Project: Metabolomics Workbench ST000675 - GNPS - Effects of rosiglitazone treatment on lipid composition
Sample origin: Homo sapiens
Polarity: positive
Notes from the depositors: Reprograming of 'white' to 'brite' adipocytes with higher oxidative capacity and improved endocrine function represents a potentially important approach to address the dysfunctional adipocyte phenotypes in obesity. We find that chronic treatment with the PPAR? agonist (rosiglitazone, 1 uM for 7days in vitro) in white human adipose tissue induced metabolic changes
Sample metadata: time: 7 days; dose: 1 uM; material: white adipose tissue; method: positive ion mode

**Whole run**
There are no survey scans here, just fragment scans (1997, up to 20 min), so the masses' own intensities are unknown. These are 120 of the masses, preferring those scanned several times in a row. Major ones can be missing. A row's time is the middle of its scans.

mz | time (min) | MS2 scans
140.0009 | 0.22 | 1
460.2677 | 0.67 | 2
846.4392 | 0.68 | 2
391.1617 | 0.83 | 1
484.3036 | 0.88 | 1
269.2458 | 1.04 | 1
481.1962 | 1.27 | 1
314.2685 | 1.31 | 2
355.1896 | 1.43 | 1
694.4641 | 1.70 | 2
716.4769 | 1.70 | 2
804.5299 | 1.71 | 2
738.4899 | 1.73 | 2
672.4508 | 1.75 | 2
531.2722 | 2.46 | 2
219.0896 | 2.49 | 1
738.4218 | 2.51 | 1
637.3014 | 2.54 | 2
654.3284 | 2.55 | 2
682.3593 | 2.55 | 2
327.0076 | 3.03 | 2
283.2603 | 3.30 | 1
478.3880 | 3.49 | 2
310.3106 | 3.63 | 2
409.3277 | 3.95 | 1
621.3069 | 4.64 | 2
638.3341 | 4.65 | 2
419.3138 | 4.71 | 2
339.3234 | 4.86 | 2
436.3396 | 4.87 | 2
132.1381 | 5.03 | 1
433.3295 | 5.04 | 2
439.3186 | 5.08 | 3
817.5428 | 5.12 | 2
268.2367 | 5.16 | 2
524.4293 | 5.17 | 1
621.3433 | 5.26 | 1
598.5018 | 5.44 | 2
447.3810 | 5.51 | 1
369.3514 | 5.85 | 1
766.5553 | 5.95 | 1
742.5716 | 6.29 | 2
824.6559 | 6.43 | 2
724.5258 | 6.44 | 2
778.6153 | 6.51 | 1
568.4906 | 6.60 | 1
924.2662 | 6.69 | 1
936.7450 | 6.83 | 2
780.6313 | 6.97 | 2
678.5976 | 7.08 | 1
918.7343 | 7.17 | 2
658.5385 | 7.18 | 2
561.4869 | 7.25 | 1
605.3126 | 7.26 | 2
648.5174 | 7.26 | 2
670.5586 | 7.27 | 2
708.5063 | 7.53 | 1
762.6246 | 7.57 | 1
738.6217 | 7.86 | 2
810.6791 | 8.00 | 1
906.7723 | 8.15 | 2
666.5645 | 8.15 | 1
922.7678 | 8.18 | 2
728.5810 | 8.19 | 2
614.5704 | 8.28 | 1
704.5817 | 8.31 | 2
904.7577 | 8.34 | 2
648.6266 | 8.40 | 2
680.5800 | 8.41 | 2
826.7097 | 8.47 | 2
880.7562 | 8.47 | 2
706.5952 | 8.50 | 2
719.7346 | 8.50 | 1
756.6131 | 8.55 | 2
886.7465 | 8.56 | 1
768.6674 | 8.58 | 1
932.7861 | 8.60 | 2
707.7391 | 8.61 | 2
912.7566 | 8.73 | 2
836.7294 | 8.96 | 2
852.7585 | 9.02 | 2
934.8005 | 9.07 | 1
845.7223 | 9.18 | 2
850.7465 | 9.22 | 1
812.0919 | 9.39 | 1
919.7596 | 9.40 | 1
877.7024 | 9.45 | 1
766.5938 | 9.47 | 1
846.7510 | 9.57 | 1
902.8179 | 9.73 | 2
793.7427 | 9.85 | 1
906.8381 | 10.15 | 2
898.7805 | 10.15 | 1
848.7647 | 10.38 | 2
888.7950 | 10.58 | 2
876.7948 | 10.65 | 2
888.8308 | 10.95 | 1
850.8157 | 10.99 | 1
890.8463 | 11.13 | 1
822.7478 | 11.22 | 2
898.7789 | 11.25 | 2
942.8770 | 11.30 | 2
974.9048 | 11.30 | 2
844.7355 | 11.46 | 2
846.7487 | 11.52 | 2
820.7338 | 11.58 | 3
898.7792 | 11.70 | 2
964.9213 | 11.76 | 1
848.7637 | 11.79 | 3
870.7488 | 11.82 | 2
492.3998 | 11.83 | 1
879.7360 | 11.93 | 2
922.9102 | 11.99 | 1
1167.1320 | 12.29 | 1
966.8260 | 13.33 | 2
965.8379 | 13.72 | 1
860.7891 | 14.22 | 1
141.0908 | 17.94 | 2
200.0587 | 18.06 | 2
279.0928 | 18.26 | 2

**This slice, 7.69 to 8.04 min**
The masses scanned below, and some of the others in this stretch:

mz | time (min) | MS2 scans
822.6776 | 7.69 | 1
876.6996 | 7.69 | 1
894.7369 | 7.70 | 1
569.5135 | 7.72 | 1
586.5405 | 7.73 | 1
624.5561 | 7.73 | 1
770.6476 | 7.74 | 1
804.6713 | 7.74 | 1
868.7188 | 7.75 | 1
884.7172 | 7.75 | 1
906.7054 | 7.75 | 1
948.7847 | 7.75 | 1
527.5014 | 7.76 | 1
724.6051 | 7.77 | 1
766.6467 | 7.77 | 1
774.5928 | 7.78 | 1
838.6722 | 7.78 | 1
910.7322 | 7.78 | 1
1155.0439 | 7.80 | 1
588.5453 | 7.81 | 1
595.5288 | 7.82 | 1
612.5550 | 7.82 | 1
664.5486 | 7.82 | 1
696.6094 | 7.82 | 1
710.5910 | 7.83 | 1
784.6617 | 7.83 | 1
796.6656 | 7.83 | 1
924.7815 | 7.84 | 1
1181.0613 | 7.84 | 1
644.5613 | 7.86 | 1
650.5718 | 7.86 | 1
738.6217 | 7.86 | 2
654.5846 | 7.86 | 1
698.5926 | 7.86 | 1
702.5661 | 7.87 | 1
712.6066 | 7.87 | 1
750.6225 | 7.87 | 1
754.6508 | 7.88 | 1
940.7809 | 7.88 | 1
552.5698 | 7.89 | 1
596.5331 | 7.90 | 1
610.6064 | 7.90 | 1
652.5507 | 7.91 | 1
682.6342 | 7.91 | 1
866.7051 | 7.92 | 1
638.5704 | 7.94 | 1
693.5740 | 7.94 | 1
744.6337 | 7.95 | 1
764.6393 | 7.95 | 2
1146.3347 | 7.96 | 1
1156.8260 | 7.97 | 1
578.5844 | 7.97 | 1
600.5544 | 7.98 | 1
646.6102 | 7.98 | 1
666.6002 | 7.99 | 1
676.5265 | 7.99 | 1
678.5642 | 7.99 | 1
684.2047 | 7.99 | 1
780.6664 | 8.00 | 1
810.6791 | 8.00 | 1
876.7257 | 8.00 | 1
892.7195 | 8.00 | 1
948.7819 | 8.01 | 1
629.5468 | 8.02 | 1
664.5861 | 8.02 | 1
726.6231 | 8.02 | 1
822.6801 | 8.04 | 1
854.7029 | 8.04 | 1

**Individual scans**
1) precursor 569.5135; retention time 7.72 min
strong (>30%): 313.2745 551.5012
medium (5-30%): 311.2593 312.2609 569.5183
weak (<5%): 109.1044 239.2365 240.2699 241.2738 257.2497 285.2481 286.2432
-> Tentative composition C35H69O5+.
Peaks:
311.2593: C19H35O3+
313.2745: C19H37O3+
551.5012: C35H67O4+ loss of H2O
569.5183: C35H69O5+ precursor

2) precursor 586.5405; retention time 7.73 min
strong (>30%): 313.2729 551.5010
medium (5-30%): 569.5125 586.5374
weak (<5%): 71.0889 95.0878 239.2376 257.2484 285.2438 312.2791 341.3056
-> [M+NH4]+ of DG 16:0_16:0, C35H68O5 (rule-based lipid annotation). The spectrum gives chain length, not branching or attachment site.
Peaks:
239.2376: C16H31O+
313.2729: C19H37O3+
551.5010: C35H67O4+ loss of H2O + NH3
569.5125: C35H69O5+ loss of NH3
586.5374: C35H72NO5+ precursor

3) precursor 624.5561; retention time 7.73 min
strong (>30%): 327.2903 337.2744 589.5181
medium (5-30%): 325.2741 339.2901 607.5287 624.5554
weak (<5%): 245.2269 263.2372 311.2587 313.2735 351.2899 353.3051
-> Fragments are those of a diacylglycerol. Mass fits DG 35:2, C38H70O5, as [M+NH4]+.
Peaks:
325.2741: C20H37O3+
327.2903: C20H39O3+
337.2744: C21H37O3+
339.2901: C21H39O3+
589.5181: C38H69O4+ loss of H2O + NH3
607.5287: C38H71O5+ loss of NH3
624.5554: C38H74NO5+ precursor

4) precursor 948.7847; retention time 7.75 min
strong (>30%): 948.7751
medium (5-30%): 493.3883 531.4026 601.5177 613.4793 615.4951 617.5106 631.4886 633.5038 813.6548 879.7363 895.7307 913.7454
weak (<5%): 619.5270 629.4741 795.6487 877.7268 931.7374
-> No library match. No formula scored well.

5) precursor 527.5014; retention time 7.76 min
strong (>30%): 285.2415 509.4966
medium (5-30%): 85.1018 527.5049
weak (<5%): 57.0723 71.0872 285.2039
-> Ion formula C33H67O4+; adduct and structure open. (p = 0.98). Likely class: Glycerolipids.
Peaks:
85.1018: C6H13+
285.2415: C17H33O3+
509.4966: C33H65O3+ loss of H2O
527.5049: C33H67O4+ precursor

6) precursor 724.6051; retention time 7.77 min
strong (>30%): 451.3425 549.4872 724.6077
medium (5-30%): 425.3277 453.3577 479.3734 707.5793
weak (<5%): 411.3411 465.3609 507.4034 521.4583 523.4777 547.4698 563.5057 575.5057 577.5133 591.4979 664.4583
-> Tentative composition C43H82NO7+.
Peaks:
425.3277: C25H45O5+
451.3425: C27H47O5+
453.3577: C27H49O5+
465.3609: C28H49O5+
479.3734: C29H51O5+
521.4583: C33H61O4+
547.4698: C35H63O4+
549.4872: C35H65O4+
575.5057: C37H67O4+
591.4979: C37H67O5+
707.5793: C43H79O7+ loss of NH3
724.6077: C43H82NO7+ precursor

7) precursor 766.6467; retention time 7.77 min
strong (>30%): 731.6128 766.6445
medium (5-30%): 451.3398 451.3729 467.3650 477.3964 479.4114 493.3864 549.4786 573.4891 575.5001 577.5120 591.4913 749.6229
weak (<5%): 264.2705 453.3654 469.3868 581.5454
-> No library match. No formula scored well. Losses from the precursor: NH3 to 749.6229, H2O + NH3 to 731.6128.

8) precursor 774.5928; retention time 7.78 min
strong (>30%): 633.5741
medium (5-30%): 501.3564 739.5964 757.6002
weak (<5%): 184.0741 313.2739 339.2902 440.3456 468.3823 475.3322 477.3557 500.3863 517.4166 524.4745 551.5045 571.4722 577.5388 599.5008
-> PE 38:1, C43H84NO8P, [M+H]+; phosphatidylethanolamine by its class-specific fragments.
Peaks:
501.3564: C24H54O8P+

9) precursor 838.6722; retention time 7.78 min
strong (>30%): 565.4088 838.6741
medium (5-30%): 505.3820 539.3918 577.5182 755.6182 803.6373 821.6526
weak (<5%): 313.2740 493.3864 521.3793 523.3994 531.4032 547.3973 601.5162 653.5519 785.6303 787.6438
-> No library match. No formula scored well. Losses from the precursor: NH3 to 821.6526, H2O + NH3 to 803.6373.

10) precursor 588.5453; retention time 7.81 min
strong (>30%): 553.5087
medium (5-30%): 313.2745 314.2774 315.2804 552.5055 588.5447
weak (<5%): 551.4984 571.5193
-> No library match. Tentative formulas, best first: C35H75NO3P+ 0.77. If right, neutral C35H74NO3P, [M+H]+. Losses from the precursor: H2O + NH3 to 553.5087.

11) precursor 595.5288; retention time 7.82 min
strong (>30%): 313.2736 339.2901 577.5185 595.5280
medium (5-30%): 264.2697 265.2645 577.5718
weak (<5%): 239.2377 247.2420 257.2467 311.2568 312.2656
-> Tentative composition C37H71O5+.
Peaks:
313.2736: C19H37O3+
339.2901: C21H39O3+
577.5185: C37H69O4+ loss of H2O
595.5280: C37H71O5+ precursor

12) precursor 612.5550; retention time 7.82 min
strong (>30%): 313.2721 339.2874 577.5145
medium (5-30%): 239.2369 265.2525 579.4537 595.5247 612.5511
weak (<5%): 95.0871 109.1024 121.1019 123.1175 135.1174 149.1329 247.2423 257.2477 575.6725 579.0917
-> [M+NH4]+ of DG 16:0_18:1, C37H70O5 (rule-based lipid annotation). Double-bond positions are not determined.
Peaks:
239.2369: C16H31O+
257.2477: C16H33O2+
265.2525: C18H33O+
313.2721: C19H37O3+
339.2874: C21H39O3+
577.5145: C37H69O4+ loss of H2O + NH3
595.5247: C37H71O5+ loss of NH3
612.5511: C37H74NO5+ precursor

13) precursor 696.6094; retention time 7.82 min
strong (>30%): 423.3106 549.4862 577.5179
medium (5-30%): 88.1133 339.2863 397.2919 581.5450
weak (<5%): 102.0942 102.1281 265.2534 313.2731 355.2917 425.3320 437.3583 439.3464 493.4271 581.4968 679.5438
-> C42H82NO6+; most likely C42H78O6 as [M+NH4]+. No structure assigned. (p = 0.71).
Peaks:
313.2731: C19H37O3+
339.2863: C21H39O3+
397.2919: C23H41O5+
549.4862: C35H65O4+
577.5179: C37H69O4+
581.5450: C37H73O4+

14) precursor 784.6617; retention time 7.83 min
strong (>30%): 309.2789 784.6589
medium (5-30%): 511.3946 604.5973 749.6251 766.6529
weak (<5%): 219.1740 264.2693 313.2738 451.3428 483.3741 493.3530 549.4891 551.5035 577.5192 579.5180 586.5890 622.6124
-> Lipid HexCer 40:1;O2 (C46H89NO8, [M+H]+); chains and positions are not fixed. (p = 0.94).
Peaks:
219.1740: C15H23O+
264.2693: C18H34N+
309.2789: C20H37O2+
313.2738: C19H37O3+
549.4891: C35H65O4+
551.5035: C35H67O4+
577.5192: C37H69O4+
586.5890: C40H76NO+
604.5973: C40H78NO2+
622.6124: C40H80NO3+
749.6251: C46H85O7+ loss of H2O + NH3
766.6529: C46H88NO7+ loss of H2O
784.6589: C46H90NO8+ precursor

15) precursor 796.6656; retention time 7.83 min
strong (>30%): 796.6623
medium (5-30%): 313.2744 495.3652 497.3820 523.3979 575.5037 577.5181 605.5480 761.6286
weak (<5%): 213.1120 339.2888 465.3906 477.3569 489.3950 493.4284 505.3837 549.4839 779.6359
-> Tentative composition C47H90NO8+.
Peaks:
213.1120: C11H17O4+
313.2744: C19H37O3+
339.2888: C21H39O3+
465.3906: C29H53O4+
493.4284: C31H57O4+
495.3652: C29H51O6+
497.3820: C29H53O6+
523.3979: C31H55O6+
549.4839: C35H65O4+
575.5037: C37H67O4+
577.5181: C37H69O4+
605.5480: C39H73O4+
761.6286: C47H85O7+ loss of H2O + NH3
779.6359: C47H87O8+ loss of NH3
796.6623: C47H90NO8+ precursor

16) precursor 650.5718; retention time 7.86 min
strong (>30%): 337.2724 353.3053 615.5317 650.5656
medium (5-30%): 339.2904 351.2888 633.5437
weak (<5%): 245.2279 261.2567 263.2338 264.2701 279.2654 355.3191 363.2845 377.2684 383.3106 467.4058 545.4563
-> Level 3: DG 18:2_19:1 | C40H72O5 | [M+NH4]+.
Peaks:
337.2724: C21H37O3+
339.2904: C21H39O3+
351.2888: C22H39O3+
353.3053: C22H41O3+
615.5317: C40H71O4+ loss of H2O + NH3
633.5437: C40H73O5+ loss of NH3
650.5656: C40H76NO5+ precursor

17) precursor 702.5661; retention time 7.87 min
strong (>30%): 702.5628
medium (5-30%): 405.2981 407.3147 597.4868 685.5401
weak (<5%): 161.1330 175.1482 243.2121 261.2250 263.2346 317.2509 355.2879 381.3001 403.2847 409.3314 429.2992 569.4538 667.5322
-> C43H76NO6+; most likely C43H72O6 as [M+NH4]+. No structure assigned. (p = 0.97). Likely class: Glycerolipids.
Peaks:
243.2121: C18H27+
263.2346: C18H31O+
381.3001: C23H41O4+
403.2847: C25H39O4+
405.2981: C25H41O4+
407.3147: C25H43O4+
409.3314: C25H45O4+
569.4538: C37H61O4+
597.4868: C39H65O4+
667.5322: C43H71O5+ loss of H2O + NH3
685.5401: C43H73O6+ loss of NH3
702.5628: C43H76NO6+ precursor

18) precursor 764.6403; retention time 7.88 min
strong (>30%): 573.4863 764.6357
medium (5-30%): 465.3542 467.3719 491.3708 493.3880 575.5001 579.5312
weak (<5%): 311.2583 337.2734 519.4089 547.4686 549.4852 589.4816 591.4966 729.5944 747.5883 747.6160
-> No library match. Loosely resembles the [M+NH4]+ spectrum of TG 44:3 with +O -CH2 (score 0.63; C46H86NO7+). No formula scored well.

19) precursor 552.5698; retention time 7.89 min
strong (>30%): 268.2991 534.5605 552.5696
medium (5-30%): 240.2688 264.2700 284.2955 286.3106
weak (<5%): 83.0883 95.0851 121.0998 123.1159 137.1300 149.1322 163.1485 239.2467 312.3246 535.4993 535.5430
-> C36H74NO2+; most likely C36H73NO2 as [M+H]+. No structure assigned. (p = 0.95).
Peaks:
95.0851: C7H11+
240.2688: C16H34N+
264.2700: C18H34N+
268.2991: C18H38N+
284.2955: C18H38NO+
286.3106: C18H40NO+
534.5605: C36H72NO+ loss of H2O
535.5430: C36H71O2+ loss of NH3
552.5696: C36H74NO2+ precursor

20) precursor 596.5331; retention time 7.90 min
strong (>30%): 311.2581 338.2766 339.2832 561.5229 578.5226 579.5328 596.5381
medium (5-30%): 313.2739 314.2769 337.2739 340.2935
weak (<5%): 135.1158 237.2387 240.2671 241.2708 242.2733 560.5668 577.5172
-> Elutes with scan 19, and the two masses fit one molecule, C36H73NO2, as [M+H]+ there and [M+2Na-H]+ here. Without that clue: Tentative composition C37H71O5+. What was isolated is the M+1 isotope of that ion.

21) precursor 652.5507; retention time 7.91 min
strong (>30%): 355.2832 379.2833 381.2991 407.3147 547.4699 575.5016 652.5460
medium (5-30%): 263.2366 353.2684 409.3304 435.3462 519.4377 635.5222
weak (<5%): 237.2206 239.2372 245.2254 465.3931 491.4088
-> triacylglycerol; TG 36:2; C39H70O6; [M+NH4]+. Only the total of carbons and double bonds is known.
Peaks:
245.2254: C18H29+
263.2366: C18H31O+
353.2684: C21H37O4+
355.2832: C21H39O4+
379.2833: C23H39O4+
381.2991: C23H41O4+
407.3147: C25H43O4+
409.3304: C25H45O4+
435.3462: C27H47O4+
519.4377: C33H59O4+
547.4699: C35H63O4+
575.5016: C37H67O4+ loss of C2H7NO2
635.5222: C39H71O6+ loss of NH3
652.5460: C39H74NO6+ precursor

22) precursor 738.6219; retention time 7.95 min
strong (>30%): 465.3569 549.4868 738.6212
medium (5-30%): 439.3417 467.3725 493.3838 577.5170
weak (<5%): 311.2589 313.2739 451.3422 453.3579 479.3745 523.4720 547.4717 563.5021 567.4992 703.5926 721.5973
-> Tentative composition C44H84NO7+.
Peaks:
311.2589: C19H35O3+
313.2739: C19H37O3+
439.3417: C26H47O5+
465.3569: C28H49O5+
467.3725: C28H51O5+
479.3745: C29H51O5+
523.4720: C33H63O4+
549.4868: C35H65O4+
563.5021: C36H67O4+
577.5170: C37H69O4+
721.5973: C44H81O7+ loss of NH3
738.6212: C44H84NO7+ precursor

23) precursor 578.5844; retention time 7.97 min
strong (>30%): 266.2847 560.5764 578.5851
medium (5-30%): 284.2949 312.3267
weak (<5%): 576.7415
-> Ion formula C38H76NO2+; adduct and structure open. (p = 1.00).
Peaks:
266.2847: C18H36N+
284.2949: C18H38NO+
312.3267: C20H42NO+
560.5764: C38H74NO+ loss of H2O
578.5851: C38H76NO2+ precursor

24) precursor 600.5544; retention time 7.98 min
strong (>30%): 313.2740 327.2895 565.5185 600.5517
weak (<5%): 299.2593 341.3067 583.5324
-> Lipid: DG 16:0_17:0 (C36H70O5, [M+NH4]+). Branching and the place of the chain on the backbone are not determined.
Peaks:
299.2593: C18H35O3+
313.2740: C19H37O3+
327.2895: C20H39O3+
341.3067: C21H41O3+
565.5185: C36H69O4+ loss of H2O + NH3
583.5324: C36H71O5+ loss of NH3
600.5517: C36H74NO5+ precursor

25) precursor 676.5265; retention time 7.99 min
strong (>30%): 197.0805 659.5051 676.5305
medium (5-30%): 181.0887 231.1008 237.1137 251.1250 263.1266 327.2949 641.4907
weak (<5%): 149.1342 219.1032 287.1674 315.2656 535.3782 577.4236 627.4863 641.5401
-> Tentative composition C39H75KNO5+. Another ion of the same compound would help confirm this. (p = 0.83).
Peaks:
197.0805: C10H13O4+
219.1032: C13H15O3+
237.1137: C13H17O4+
315.2656: C22H35O+
535.3782: C30H56KO5+
577.4236: C33H62KO5+ loss of C6H13N
641.4907: C39H70KO4+ loss of H2O + NH3
659.5051: C39H72KO5+ loss of NH3
676.5305: C39H75KNO5+ precursor

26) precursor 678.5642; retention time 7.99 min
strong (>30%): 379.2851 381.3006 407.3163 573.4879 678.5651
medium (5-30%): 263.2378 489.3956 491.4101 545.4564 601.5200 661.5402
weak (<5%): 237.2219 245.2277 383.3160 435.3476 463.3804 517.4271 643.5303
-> Lipid: TG 38:3 (C41H72O6, [M+NH4]+).
Peaks:
263.2378: C18H31O+
379.2851: C23H39O4+
381.3006: C23H41O4+
407.3163: C25H43O4+
435.3476: C27H47O4+
489.3956: C31H53O4+
491.4101: C31H55O4+
545.4564: C35H61O4+
573.4879: C37H65O4+
601.5200: C39H69O4+ loss of C2H7NO2
661.5402: C41H73O6+ loss of NH3
678.5651: C41H76NO6+ precursor

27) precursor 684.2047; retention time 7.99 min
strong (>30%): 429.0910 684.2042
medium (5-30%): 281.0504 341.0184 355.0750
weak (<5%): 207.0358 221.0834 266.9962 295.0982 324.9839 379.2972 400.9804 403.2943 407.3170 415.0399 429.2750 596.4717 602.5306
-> Reads as siloxane background ion. (p = 0.95)

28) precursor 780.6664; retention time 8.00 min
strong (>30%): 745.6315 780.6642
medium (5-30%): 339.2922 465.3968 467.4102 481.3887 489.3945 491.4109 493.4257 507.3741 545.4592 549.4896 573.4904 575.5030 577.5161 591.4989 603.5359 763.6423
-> Tentative composition C47H90NO7+.
Peaks:
465.3968: C29H53O4+
467.4102: C29H55O4+
481.3887: C29H53O5+
491.4109: C31H55O4+
493.4257: C31H57O4+
549.4896: C35H65O4+
575.5030: C37H67O4+
577.5161: C37H69O4+
591.4989: C37H67O5+
603.5359: C39H71O4+
745.6315: C47H85O6+ loss of H2O + NH3
763.6423: C47H87O7+ loss of NH3
780.6642: C47H90NO7+ precursor

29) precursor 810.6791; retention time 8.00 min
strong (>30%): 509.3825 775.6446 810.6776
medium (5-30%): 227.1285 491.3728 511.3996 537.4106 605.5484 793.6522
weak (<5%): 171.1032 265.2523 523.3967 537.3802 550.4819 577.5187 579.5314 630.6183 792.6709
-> Tentative composition C48H92NO8+. A better scan would help confirm this. (p = 0.76).
Peaks:
227.1285: C12H19O4+
509.3825: C30H53O6+
511.3996: C30H55O6+
537.4106: C32H57O6+
550.4819: C34H64NO4+
577.5187: C37H69O4+
579.5314: C37H71O4+
605.5484: C39H73O4+
775.6446: C48H87O7+ loss of H2O + NH3
792.6709: C48H90NO7+ loss of H2O
793.6522: C48H89O8+ loss of NH3
810.6776: C48H92NO8+ precursor

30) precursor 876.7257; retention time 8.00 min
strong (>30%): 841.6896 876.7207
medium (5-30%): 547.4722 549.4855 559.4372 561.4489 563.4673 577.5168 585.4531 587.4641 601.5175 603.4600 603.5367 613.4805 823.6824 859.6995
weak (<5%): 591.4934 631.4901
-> Tentative composition C53H98NO8+.
Peaks:
547.4722: C35H63O4+
549.4855: C35H65O4+
559.4372: C35H59O5+
561.4489: C35H61O5+
563.4673: C35H63O5+
577.5168: C37H69O4+
587.4641: C37H63O5+
591.4934: C37H67O5+
601.5175: C39H69O4+
603.4600: C37H63O6+
603.5367: C39H71O4+
631.4901: C39H67O6+
823.6824: C53H91O6+ loss of 2 H2O + NH3
841.6896: C53H93O7+ loss of H2O + NH3
859.6995: C53H95O8+ loss of NH3
876.7207: C53H98NO8+ precursor

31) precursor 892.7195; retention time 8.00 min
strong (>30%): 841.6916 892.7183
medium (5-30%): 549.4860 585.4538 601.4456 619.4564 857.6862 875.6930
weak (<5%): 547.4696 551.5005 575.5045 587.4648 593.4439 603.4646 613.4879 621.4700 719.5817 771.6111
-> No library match. No formula scored well. Losses from the precursor: NH3 to 875.6930, H2O + NH3 to 857.6862.

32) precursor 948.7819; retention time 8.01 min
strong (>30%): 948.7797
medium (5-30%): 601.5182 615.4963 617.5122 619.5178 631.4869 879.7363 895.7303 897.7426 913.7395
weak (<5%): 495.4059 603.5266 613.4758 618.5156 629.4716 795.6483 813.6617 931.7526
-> Tentative composition C57H106NO9+. (p = 0.53).
Peaks:
495.4059: C30H55O5+
601.5182: C39H69O4+
615.4963: C39H67O5+
617.5122: C39H69O5+
619.5178: C35H71O8+
895.7303: C57H99O7+ loss of 2 H2O + NH3
931.7526: C57H103O9+ loss of NH3
948.7797: C57H106NO9+ precursor

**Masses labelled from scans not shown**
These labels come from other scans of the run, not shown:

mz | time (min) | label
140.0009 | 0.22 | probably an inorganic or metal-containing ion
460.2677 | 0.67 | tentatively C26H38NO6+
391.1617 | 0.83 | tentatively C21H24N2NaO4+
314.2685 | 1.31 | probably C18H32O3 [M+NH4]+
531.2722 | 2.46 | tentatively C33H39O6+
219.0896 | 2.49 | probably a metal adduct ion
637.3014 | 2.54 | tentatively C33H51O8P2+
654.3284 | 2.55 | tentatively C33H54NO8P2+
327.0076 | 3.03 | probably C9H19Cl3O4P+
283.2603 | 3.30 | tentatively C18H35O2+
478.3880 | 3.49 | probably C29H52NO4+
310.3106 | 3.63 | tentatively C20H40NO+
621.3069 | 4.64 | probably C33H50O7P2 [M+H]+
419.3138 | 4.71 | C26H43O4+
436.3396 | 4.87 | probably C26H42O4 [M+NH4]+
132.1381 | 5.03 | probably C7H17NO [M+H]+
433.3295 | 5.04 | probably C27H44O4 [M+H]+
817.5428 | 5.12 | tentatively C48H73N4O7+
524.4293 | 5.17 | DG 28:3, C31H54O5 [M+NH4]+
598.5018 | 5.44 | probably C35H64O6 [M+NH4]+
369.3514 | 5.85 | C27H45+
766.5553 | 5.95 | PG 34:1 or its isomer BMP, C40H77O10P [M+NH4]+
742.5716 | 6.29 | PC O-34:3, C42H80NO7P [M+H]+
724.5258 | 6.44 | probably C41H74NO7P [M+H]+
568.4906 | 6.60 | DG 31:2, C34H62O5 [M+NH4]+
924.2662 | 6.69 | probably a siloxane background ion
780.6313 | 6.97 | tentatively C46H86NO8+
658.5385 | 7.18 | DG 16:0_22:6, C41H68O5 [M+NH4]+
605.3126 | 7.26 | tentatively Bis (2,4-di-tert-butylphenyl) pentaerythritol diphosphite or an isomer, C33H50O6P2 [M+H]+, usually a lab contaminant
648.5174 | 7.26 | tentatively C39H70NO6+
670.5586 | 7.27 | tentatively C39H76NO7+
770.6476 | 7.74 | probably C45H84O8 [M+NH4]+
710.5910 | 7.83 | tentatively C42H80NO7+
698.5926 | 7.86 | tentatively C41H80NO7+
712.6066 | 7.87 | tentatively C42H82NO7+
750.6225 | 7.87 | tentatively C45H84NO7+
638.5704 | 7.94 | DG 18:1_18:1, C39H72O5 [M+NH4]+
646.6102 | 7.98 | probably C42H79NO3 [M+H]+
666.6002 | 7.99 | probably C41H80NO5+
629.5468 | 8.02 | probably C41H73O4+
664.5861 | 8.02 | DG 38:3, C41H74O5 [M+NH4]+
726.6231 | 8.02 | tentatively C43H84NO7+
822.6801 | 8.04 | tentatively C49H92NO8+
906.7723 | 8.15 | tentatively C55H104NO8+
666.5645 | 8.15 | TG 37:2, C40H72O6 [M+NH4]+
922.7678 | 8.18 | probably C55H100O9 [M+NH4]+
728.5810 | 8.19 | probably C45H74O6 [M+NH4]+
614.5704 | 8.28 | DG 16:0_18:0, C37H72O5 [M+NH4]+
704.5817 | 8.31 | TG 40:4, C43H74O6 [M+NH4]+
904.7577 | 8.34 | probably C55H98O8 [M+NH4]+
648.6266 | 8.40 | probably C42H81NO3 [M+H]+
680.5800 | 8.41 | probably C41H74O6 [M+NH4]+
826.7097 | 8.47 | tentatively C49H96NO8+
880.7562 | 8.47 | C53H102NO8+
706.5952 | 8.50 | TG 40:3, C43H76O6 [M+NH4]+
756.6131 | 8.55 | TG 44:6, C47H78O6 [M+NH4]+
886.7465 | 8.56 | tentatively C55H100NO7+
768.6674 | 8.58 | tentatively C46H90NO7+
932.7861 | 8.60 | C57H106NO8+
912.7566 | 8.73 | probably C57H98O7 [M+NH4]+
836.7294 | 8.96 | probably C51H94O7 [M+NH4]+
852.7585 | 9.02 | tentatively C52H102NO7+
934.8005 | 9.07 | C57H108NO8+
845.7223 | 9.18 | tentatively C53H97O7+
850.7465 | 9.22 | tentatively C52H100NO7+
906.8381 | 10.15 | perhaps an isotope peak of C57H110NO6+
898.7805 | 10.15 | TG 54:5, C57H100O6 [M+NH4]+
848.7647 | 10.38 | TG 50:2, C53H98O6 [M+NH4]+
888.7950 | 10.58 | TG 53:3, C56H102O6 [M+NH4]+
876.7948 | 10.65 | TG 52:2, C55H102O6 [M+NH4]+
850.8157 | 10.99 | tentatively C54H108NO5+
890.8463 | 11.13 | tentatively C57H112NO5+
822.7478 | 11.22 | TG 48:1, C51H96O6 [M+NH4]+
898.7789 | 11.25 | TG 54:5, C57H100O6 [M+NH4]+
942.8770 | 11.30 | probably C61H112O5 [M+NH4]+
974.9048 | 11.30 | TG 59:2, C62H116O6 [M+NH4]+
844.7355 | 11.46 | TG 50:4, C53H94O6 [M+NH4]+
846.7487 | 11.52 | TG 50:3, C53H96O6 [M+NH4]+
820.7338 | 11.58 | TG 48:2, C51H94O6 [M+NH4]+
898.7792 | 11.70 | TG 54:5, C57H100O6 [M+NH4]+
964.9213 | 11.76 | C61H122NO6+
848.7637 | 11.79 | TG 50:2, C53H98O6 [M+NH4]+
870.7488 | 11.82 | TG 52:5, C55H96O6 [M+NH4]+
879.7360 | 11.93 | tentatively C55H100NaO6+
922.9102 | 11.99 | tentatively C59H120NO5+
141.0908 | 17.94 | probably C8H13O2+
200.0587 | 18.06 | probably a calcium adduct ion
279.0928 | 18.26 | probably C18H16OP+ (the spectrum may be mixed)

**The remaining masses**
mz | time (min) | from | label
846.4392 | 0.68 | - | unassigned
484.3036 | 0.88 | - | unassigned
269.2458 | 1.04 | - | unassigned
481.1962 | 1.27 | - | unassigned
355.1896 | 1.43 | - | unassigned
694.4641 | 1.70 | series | likely a PEG-type polymer or detergent, in a series 44.026 Da apart in neutral mass
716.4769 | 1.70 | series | likely a PEG-type polymer or detergent, in a series 44.026 Da apart in neutral mass
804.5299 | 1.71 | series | likely a PEG-type polymer or detergent, in a series 44.026 Da apart in neutral mass
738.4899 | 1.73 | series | likely a PEG-type polymer or detergent, in a series 44.026 Da apart in neutral mass
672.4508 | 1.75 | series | likely a PEG-type polymer or detergent, in a series 44.026 Da apart in neutral mass
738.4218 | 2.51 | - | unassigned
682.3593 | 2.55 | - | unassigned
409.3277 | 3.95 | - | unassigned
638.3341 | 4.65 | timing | probably [M+NH4]+ of the molecule that gives 621.3069 (C33H50O7P2)
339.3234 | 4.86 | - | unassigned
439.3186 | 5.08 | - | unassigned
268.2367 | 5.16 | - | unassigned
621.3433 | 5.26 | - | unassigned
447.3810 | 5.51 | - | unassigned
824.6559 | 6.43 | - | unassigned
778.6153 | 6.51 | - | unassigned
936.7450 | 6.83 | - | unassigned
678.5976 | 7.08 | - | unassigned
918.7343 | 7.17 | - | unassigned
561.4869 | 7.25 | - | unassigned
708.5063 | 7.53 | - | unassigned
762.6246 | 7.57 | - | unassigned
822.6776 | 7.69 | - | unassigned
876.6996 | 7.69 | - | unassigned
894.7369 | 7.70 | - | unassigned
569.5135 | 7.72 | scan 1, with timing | probably [M+H]+ of the molecule that gives 586.5405 (DG 16:0_16:0)
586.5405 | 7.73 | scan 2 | DG 16:0_16:0, C35H68O5 [M+NH4]+
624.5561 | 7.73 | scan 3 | DG 35:2, C38H70O5 [M+NH4]+
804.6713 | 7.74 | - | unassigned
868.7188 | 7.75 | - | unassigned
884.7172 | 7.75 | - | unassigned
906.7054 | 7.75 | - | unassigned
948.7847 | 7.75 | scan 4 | unassigned
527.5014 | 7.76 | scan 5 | C33H67O4+
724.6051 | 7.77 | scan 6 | tentatively C43H82NO7+
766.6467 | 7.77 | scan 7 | unassigned
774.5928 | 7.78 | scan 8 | PE 38:1, C43H84NO8P [M+H]+
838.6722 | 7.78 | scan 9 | unassigned
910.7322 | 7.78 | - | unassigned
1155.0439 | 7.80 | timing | probably [2M+NH4]+ of the molecule that gives 586.5405 (DG 16:0_16:0)
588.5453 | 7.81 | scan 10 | unassigned
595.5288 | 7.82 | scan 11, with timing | probably [M+H]+ of the molecule that gives 612.5550 (DG 16:0_18:1)
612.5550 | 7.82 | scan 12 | DG 16:0_18:1, C37H70O5 [M+NH4]+
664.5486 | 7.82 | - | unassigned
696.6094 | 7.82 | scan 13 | probably C42H78O6 [M+NH4]+
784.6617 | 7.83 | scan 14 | HexCer 40:1;O2, C46H89NO8 [M+H]+
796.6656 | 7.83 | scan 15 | tentatively C47H90NO8+
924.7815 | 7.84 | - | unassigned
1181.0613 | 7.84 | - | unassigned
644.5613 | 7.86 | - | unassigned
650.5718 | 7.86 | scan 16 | DG 18:2_19:1, C40H72O5 [M+NH4]+
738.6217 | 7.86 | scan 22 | tentatively C44H84NO7+
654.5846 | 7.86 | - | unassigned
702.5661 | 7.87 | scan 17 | probably C43H72O6 [M+NH4]+
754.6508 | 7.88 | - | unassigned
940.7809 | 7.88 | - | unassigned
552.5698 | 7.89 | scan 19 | probably C36H73NO2 [M+H]+
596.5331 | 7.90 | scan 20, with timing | probably [M+2Na-H]+ of the molecule that gives 552.5698 (C36H73NO2)
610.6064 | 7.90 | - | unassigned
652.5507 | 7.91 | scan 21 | TG 36:2, C39H70O6 [M+NH4]+
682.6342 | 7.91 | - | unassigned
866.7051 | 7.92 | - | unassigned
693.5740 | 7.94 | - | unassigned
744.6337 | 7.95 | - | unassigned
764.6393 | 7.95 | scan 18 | unassigned
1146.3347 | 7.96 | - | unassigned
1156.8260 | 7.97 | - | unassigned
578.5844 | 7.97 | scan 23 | C38H76NO2+
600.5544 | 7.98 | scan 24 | DG 16:0_17:0, C36H70O5 [M+NH4]+
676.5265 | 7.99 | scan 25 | tentatively C39H75KNO5+
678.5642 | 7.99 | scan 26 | TG 38:3, C41H72O6 [M+NH4]+
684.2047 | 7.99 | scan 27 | probably a siloxane background ion
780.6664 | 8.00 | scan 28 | tentatively C47H90NO7+
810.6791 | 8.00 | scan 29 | tentatively C48H92NO8+
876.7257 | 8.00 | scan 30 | tentatively C53H98NO8+
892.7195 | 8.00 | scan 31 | unassigned
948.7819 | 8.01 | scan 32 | tentatively C57H106NO9+
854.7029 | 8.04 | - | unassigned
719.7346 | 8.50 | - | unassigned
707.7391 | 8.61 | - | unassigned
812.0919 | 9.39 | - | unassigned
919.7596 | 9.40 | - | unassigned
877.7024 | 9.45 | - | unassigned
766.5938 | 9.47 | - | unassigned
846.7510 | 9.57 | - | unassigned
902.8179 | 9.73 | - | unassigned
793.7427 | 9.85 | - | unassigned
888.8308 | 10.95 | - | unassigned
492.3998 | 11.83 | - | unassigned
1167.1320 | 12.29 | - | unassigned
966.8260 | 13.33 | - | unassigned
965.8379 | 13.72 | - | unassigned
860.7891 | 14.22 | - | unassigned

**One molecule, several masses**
- At 4.64 min, 2 masses probably come from one molecule, C33H50O7P2: 621.3069 [M+H]+ and 638.3341 [M+NH4]+.
- At 7.73 min, 3 masses probably come from one molecule, DG 16:0_16:0 (C35H68O5): 586.5405 [M+NH4]+, 569.5135 [M+H]+ and 1155.0439 [2M+NH4]+.
- At 7.82 min, 2 masses probably come from one molecule, DG 16:0_18:1 (C37H70O5): 612.5550 [M+NH4]+ and 595.5288 [M+H]+.
- At 7.89 min, 2 masses probably come from one molecule, C36H73NO2: 552.5698 [M+H]+ and 596.5331 [M+2Na-H]+.